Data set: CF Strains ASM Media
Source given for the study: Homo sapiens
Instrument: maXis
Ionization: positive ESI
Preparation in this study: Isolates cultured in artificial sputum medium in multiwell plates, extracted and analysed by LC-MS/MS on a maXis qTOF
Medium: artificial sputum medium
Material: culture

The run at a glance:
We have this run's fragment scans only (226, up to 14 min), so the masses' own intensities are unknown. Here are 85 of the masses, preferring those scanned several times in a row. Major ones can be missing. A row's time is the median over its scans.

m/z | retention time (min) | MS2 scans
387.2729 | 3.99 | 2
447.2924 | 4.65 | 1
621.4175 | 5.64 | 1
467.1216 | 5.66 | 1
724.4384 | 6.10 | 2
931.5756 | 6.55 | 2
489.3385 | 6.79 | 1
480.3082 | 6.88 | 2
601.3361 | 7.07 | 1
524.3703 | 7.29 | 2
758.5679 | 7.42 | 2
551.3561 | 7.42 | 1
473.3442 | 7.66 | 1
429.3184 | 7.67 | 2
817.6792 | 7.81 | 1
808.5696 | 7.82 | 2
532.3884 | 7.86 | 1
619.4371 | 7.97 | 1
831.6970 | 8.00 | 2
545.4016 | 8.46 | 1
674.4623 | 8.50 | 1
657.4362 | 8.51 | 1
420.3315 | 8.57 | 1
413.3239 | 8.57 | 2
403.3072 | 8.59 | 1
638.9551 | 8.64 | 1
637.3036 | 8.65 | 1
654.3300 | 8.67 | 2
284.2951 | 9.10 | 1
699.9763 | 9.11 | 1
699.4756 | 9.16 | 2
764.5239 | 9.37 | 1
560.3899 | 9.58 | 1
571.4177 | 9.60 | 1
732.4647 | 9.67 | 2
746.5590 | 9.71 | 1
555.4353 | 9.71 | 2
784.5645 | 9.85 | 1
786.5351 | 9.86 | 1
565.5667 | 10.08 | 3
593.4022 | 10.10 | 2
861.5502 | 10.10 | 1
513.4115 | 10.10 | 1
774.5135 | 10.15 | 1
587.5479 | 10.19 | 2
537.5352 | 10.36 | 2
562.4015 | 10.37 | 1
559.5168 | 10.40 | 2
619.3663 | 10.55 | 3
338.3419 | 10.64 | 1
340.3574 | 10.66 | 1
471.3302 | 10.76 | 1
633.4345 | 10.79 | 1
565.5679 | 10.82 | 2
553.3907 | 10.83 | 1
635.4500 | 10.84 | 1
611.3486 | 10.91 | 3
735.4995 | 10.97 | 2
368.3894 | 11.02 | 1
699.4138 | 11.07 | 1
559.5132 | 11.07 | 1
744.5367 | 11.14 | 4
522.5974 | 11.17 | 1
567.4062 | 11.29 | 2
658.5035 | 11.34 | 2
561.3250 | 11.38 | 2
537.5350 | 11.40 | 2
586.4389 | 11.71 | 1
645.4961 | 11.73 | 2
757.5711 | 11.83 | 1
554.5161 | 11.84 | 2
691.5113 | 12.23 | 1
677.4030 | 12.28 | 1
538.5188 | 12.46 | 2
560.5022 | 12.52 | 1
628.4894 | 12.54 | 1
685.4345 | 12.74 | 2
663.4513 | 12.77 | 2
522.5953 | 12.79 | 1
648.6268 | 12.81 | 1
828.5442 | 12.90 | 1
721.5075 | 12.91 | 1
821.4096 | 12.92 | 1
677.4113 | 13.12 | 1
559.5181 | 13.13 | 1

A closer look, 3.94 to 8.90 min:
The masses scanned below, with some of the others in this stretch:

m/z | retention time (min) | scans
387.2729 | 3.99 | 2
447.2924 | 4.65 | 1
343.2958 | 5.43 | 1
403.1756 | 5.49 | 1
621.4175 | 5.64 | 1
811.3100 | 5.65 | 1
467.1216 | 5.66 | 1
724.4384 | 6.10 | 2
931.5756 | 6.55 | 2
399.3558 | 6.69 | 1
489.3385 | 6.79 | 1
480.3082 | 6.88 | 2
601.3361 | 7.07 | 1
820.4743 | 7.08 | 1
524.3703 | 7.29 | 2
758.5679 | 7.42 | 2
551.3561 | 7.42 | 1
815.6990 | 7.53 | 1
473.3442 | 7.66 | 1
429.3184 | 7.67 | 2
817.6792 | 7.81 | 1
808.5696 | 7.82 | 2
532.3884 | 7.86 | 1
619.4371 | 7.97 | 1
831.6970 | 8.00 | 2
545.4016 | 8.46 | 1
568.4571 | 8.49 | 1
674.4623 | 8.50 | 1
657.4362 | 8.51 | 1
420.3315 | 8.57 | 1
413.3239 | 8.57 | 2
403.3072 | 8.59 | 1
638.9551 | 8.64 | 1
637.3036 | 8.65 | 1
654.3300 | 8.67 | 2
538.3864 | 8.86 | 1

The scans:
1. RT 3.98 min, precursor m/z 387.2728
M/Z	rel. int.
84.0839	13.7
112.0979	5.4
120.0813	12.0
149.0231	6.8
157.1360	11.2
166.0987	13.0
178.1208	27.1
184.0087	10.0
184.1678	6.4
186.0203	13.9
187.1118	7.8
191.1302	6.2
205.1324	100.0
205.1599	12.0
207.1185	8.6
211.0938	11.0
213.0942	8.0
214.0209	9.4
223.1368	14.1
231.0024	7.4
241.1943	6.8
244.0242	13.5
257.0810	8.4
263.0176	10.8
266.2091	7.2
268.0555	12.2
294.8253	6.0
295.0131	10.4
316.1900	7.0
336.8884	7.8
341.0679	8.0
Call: Ion formula C20H36N4NaO2+; adduct and structure open. This scan alone may not settle the call. Confidence 0.96.
Fragment ions:
  266.2091 = C14H29NNaO2+
  207.1185 = C16H15+
  205.1599 = C14H21O+
  191.1302 = C10H15N4+
  187.1118 = C13H15O+
  178.1208 = C9H17NNaO+
  120.0813 = C8H10N+

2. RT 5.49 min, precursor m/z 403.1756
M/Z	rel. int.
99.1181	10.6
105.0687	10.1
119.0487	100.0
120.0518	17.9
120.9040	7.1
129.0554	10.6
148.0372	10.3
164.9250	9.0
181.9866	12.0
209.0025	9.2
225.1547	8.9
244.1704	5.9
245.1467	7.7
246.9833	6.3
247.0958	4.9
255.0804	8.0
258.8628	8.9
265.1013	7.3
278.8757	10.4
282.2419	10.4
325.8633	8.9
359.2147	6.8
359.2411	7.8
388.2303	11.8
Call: Tentative composition C22H27O7+. Confidence 0.64.
Fragment ions:
  255.0804 = C19H11O+
  247.0958 = C14H15O4+
  129.0554 = C6H9O3+
  119.0487 = C8H7O+
  105.0687 = C8H9+
  99.1181 = C7H15+

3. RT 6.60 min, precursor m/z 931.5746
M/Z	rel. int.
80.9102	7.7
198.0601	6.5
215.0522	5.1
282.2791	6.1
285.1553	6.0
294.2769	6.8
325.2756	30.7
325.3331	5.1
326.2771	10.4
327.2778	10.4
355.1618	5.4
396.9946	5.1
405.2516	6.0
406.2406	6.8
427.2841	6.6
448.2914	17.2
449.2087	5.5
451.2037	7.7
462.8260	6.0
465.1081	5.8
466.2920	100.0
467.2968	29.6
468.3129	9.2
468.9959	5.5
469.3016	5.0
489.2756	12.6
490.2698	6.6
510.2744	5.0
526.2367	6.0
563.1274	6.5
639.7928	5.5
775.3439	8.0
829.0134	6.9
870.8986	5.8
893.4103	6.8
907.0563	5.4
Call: Tentative composition C44H89N2O14P2+. This scan alone may not settle the call. Confidence 0.78.
Fragment ions:
  327.2778 = C22H35N2+
  294.2769 = C19H36NO+
  282.2791 = C18H36NO+
  215.0522 = C4H11N2O8+

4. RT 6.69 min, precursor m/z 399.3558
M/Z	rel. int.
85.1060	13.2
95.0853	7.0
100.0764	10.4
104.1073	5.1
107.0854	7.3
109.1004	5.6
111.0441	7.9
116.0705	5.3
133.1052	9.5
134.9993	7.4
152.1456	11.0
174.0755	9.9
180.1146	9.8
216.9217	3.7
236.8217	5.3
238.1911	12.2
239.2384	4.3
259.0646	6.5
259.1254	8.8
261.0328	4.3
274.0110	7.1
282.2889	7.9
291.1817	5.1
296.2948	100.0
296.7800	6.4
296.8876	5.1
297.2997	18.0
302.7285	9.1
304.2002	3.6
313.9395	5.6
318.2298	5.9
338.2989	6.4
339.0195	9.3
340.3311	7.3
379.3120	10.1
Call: C23H47N2O3+; most likely C23H46N2O3 as [M+H]+. No structure assigned. Confidence 0.90. Likely class: Carboxylic acids and derivatives.
Ranked candidates for C23H46N2O3 [M+H]+:
  49% pendecamaine, CCCCCCCCCCCCCCCC(=O)NCCC[N+](C)(C)CC(=O)[O-]
  51% other
Fragment ions:
  296.2948 = C19H38NO+
  239.2384 = C16H31O+
  116.0705 = C5H10NO2+
  111.0441 = C6H7O2+
  109.1004 = C8H13+
  107.0854 = C8H11+
  104.1073 = C5H14NO+
  100.0764 = C5H10NO+
  95.0853 = C7H11+

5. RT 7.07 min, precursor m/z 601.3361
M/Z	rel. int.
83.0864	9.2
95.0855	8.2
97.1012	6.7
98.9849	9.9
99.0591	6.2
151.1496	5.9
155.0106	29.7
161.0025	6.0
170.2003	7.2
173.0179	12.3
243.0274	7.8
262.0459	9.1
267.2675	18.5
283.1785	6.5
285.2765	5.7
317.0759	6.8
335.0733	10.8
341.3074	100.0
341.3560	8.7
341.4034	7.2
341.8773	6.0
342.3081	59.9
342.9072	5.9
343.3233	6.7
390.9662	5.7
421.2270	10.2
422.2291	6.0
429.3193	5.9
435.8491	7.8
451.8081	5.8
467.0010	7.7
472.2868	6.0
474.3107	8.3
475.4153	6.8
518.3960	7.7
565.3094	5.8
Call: Likely the lipid LPI 18:0 (C27H53O12P, [M+H]+). Confidence 0.75.
Fragment ions:
  565.3094 = C27H50O10P+ (loss of 2 H2O)
  429.3193 = C24H45O6+
  343.3233 = C21H43O3+
  341.3074 = C21H41O3+
  335.0733 = C9H20O11P+
  317.0759 = C13H18O7P+
  285.2765 = C18H37O2+
  267.2675 = C18H35O+
  155.0106 = C3H8O5P+
  98.9849 = H4O4P+
  97.1012 = C7H13+
  95.0855 = C7H11+
  83.0864 = C6H11+

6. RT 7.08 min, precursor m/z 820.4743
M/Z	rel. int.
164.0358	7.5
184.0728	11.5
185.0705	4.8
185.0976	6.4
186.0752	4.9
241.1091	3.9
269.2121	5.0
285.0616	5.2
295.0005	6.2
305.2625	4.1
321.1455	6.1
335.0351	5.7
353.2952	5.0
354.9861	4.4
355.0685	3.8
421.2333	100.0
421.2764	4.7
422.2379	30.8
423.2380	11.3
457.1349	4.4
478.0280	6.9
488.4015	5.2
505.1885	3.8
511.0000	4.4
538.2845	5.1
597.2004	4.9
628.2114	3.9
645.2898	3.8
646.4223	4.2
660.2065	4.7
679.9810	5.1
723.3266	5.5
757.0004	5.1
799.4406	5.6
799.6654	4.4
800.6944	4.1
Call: Tentative composition C36H78NaO14P2+. The selected precursor is its M+1 isotope peak. Confidence 0.64.

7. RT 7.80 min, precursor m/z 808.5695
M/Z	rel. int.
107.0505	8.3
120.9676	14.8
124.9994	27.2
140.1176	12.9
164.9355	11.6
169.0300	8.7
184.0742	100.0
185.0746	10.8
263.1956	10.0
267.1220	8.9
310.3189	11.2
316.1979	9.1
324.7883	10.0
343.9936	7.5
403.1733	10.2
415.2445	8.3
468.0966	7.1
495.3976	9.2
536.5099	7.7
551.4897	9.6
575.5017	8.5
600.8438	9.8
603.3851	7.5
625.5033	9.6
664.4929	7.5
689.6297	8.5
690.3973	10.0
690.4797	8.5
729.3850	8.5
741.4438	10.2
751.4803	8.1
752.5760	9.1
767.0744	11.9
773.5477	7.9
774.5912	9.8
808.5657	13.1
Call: C42H83NO11P+; most likely C42H82NO11P as [M+H]+. No structure assigned. Confidence 0.80. Likely class: Glycerophospholipids.
Ranked candidates:
  47% CCCCCCCCCCCCCCCC(=O)OCC(COP(=O)([O-])OCC[N+](C)(C)C)OC(=O)CCCCCCCC1OOC(CCCCCCCC)O1 as [M+H]+
  8% CCCCCCCCCCCCCCCC(=O)OCC(COP(=O)(O)OCC[N+](C)(C)C)OC(=O)CCCCCCCC1OOOC1CCCCCCCC as [M]+
  45% other
Fragment ions:
  808.5657 = precursor
  752.5760 = C40H83NO9P+ (loss of C2O2)
  664.4929 = C35H71NO8P+
  625.5033 = C37H69O7+
  603.3851 = C28H60O11P+
  575.5017 = C37H67O4+
  495.3976 = C30H56O3P+
  267.1220 = C14H19O5+
  124.9994 = C2H6O4P+
  120.9676 = C2H2O4P+
  107.0505 = C7H7O+

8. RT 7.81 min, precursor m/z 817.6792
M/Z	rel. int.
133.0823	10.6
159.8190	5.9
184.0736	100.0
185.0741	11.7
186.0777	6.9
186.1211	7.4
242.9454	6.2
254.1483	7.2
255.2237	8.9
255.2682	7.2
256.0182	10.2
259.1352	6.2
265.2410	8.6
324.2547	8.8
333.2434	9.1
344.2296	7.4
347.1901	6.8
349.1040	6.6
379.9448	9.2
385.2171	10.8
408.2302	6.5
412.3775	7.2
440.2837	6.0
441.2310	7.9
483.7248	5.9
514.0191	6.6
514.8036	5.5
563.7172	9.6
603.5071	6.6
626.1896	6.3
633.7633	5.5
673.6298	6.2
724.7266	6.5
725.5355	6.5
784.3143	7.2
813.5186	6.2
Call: A weak lead: PC O-38:2, C46H90NO7P, [M+NH4]+. Confidence 0.60.
Fragment ions:
  412.3775 = C25H50NO3+
  324.2547 = C19H34NO3+
  255.2682 = C17H35O+
  184.0736 = C5H15NO4P+

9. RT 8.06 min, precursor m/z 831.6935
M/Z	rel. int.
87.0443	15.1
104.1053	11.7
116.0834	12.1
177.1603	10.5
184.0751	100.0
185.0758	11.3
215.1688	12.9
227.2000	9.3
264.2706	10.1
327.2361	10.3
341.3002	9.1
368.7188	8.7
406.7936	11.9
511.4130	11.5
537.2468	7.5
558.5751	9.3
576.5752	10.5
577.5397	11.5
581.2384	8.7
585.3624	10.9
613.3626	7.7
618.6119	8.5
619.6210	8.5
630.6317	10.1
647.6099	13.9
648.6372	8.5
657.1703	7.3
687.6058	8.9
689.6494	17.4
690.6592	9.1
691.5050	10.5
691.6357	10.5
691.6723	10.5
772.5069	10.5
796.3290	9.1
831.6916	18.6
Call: Likely the lipid SM 42:1;O3 (C47H95N2O7P, [M+H]+). Confidence 0.75.
Fragment ions:
  831.6916 = precursor
  691.6723 = C44H87N2O3+
  687.6058 = C41H84O5P+
  619.6210 = C45H79+
  577.5397 = C33H74N2O3P+
  264.2706 = C18H34N+
  227.2000 = C14H27O2+
  184.0751 = C12H10NO+
  177.1603 = C8H21N2O2+
  87.0443 = C4H7O2+

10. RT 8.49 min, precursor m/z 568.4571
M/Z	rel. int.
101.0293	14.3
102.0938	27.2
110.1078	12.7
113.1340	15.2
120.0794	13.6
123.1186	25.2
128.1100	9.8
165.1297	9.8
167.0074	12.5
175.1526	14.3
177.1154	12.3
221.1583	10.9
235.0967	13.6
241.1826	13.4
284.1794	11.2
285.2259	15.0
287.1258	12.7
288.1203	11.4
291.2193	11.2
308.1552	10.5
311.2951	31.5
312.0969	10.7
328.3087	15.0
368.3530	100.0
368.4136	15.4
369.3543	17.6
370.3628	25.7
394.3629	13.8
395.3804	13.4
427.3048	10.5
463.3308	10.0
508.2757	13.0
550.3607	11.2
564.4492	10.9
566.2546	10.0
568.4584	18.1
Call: Tentative composition C33H62NO6+. This scan alone may not settle the call.

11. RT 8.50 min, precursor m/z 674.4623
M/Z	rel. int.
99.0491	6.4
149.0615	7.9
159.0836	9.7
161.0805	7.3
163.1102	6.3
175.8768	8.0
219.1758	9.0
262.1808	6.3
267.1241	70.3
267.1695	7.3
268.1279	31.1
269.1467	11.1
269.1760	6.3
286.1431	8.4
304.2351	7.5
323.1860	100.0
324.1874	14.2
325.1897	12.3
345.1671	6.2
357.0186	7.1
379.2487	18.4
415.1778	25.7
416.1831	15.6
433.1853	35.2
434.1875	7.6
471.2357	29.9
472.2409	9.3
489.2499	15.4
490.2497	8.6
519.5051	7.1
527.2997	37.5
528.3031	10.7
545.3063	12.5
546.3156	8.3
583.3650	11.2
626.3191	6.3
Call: [M+NH4]+ of C39H60O8, probably CC(C)(C)c1cc(CCC(=O)OCC(CO)(CO)COC(=O)CCc2cc(C(C)(C)C)c(O)c(C(C)(C)C)c2)cc(C(C)(C)C)c1O. Confidence 0.76.
Ranked candidates for C39H60O8 [M+NH4]+:
  76% CC(C)(C)c1cc(CCC(=O)OCC(CO)(CO)COC(=O)CCc2cc(C(C)(C)C)c(O)c(C(C)(C)C)c2)cc(C(C)(C)C)c1O
  24% other
Fragment ions:
  489.2499 = C27H37O8+
  433.1853 = C23H29O8+
  379.2487 = C22H35O5+
  345.1671 = C20H25O5+
  323.1860 = C18H27O5+
  286.1431 = C17H20NO3+
  269.1760 = C15H25O4+
  267.1241 = C14H19O5+
  262.1808 = C16H24NO2+
  219.1758 = C15H23O+
  161.0805 = C7H13O4+

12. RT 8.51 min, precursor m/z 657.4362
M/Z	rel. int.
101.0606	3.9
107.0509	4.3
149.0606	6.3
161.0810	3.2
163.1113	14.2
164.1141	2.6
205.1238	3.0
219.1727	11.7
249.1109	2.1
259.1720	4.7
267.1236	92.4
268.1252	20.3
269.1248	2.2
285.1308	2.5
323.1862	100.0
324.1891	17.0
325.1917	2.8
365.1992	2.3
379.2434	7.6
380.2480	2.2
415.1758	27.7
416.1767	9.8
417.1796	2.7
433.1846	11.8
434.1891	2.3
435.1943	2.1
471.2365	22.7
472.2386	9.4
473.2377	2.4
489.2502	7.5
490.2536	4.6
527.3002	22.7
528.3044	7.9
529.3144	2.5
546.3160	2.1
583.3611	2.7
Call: Elutes with scan 11, and the two masses fit one molecule, C39H60O8, as [M+NH4]+ there and [M+H]+ here. Tentatively CC(C)(C)c1cc(CCC(=O)OCC(CO)(CO)COC(=O)CCc2cc(C(C)(C)C)c(O)c(C(C)(C)C)c2)cc(C(C)(C)C)c1O (C39H60O8, [M+H]+). Confidence 0.64. Likely class: Benzene and substituted derivatives.
Ranked candidates for C39H60O8 [M+H]+:
  64% CC(C)(C)c1cc(CCC(=O)OCC(CO)(CO)COC(=O)CCc2cc(C(C)(C)C)c(O)c(C(C)(C)C)c2)cc(C(C)(C)C)c1O
  7% CC(C)(C)c1cc(CCC(=O)OCC(C)(COC(=O)CCc2cc(C(C)(C)C)c(O)c(C(C)(C)C)c2)C(O)O)cc(C(C)(C)C)c1O
  29% other
Fragment ions:
  527.3002 = C31H43O7+
  489.2502 = C27H37O8+
  471.2365 = C27H35O7+
  433.1846 = C23H29O8+
  415.1758 = C23H27O7+
  323.1862 = C18H27O5+
  267.1236 = C14H19O5+
  219.1727 = C15H23O+
  163.1113 = C11H15O+
  149.0606 = C9H9O2+

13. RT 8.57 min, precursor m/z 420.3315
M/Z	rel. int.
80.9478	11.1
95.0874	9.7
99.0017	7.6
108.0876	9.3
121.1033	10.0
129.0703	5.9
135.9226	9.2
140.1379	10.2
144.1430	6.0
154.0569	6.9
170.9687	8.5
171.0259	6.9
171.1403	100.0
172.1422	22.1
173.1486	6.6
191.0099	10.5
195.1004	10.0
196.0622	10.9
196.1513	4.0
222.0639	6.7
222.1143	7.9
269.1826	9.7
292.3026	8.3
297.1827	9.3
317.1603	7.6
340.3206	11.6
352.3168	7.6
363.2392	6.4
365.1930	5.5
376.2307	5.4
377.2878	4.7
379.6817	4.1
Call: Tentative composition C22H46NO6+. This ion alone may not settle the call. Much of the strong signal is not assigned to this ion.

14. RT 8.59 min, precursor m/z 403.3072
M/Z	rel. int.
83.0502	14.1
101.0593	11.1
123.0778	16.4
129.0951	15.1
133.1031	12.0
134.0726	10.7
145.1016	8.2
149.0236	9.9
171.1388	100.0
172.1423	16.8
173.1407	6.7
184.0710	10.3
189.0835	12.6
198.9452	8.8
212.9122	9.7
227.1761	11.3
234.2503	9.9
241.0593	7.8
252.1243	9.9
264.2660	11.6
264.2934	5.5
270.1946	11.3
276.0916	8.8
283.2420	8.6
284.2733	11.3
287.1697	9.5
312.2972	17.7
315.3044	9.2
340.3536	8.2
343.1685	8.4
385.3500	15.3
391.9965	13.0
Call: Tentatively Triethylene glycol bis(2-ethylhexanoate), CCCCC(CC)C(=O)OCCOCCOCCOC(=O)C(CC)CCCC or a related isomer (C22H42O6, [M+H]+).

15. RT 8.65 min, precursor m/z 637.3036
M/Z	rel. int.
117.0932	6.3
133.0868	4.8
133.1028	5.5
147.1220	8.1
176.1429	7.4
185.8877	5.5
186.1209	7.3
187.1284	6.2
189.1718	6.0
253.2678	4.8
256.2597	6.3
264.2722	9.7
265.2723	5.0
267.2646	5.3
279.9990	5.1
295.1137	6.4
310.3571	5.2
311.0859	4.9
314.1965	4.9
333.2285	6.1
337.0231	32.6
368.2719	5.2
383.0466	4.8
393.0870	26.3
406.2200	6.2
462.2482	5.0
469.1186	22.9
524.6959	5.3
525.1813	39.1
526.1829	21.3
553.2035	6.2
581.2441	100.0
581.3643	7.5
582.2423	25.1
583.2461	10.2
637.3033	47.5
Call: Tentative composition C23H46N6NaO13+.

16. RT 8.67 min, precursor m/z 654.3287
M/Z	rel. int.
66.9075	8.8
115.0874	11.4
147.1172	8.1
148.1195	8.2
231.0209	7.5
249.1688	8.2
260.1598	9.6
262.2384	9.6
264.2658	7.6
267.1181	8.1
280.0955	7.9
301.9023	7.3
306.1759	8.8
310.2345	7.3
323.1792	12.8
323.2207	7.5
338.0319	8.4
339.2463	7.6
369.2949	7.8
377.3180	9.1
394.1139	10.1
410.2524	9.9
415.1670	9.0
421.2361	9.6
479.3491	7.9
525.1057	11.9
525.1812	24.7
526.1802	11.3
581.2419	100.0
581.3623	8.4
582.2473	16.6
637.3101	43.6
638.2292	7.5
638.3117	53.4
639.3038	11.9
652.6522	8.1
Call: Tentative composition C23H49N7NaO13+. This ion alone may not settle the call. Confidence 0.82.
Fragment ions:
  581.2419 = C19H38N6NaO13+ (loss of C4H11N)
  394.1139 = C7H20N7O12+
  264.2658 = C16H35NNa+
  262.2384 = C14H32NO3+
  147.1172 = C11H15+
  115.0874 = C5H11N2O+

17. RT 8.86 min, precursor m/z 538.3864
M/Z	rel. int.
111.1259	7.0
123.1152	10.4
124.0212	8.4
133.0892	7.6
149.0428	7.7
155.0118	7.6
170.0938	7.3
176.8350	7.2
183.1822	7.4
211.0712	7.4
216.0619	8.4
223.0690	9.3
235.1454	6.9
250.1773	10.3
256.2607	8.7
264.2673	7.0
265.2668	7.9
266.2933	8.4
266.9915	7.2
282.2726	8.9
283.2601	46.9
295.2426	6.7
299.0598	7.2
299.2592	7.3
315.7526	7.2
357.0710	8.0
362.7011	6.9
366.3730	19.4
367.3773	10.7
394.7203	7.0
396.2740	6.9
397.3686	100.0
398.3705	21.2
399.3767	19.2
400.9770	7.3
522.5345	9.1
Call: Tentative composition C27H57NO7P+. Confidence 0.84. Likely class: Glycerophospholipids.
Fragment ions:
  397.3686 = C25H49O3+
  366.3730 = C24H48NO+
  299.2592 = C18H35O3+
  295.2426 = C22H31+
  264.2673 = C18H34N+
  235.1454 = C11H24O3P+
  216.0619 = C5H15NO6P+
  211.0712 = C7H16O5P+
  170.0938 = C5H17NO3P+

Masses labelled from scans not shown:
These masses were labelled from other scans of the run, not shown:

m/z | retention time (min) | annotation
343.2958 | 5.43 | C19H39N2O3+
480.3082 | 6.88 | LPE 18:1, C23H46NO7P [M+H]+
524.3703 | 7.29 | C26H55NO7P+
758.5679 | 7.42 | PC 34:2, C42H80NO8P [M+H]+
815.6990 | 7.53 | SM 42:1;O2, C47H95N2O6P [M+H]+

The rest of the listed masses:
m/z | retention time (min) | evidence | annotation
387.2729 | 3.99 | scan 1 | probably C20H36N4NaO2+
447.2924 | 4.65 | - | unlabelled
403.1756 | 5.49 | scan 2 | tentatively C22H27O7+
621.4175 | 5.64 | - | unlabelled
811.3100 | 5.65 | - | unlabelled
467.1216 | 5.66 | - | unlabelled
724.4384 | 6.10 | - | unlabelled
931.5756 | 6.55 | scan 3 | tentatively C44H89N2O14P2+
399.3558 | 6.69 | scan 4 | probably C23H46N2O3 [M+H]+
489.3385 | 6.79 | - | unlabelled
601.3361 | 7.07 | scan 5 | likely LPI 18:0, C27H53O12P [M+H]+
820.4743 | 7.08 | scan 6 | perhaps an isotope peak of C36H78NaO14P2+
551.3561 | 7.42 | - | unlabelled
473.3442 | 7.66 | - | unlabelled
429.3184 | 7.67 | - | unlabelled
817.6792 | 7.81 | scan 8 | tentatively PC O-38:2, C46H90NO7P [M+NH4]+
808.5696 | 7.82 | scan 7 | probably C42H82NO11P [M+H]+
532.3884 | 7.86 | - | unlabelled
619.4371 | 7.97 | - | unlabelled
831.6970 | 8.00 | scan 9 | likely SM 42:1;O3, C47H95N2O7P [M+H]+
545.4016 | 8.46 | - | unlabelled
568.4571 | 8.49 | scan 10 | tentatively C33H62NO6+
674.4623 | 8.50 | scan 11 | likely CC(C)(C)c1cc(CCC(=O)OCC(CO)(CO)COC(=O)CCc2cc(C(C)(C)C)c(O)c(C(C)(C)C)c2)cc(C(C)(C)C)c1O, C39H60O8 [M+NH4]+, usually a lab contaminant
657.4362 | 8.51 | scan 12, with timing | probably [M+H]+ of the molecule that gives 674.4623 (C39H60O8), usually a lab contaminant
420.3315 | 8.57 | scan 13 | tentatively C22H46NO6+ (the spectrum may be mixed)
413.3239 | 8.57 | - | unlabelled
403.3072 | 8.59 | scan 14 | tentatively Triethylene glycol bis(2-ethylhexanoate) or an isomer, C22H42O6 [M+H]+, usually a lab contaminant
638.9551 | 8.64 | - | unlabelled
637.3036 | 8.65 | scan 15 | tentatively C23H46N6NaO13+
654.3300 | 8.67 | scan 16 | tentatively C23H49N7NaO13+
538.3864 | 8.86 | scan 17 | tentatively C27H57NO7P+

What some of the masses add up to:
- At 8.50 min, 2 masses probably come from one molecule, likely CC(C)(C)c1cc(CCC(=O)OCC(CO)(CO)COC(=O)CCc2cc(C(C)(C)C)c(O)c(C(C)(C)C)c2)cc(C(C)(C)C)c1O (C39H60O8), usually a lab contaminant: 674.4623 [M+NH4]+ and 657.4362 [M+H]+.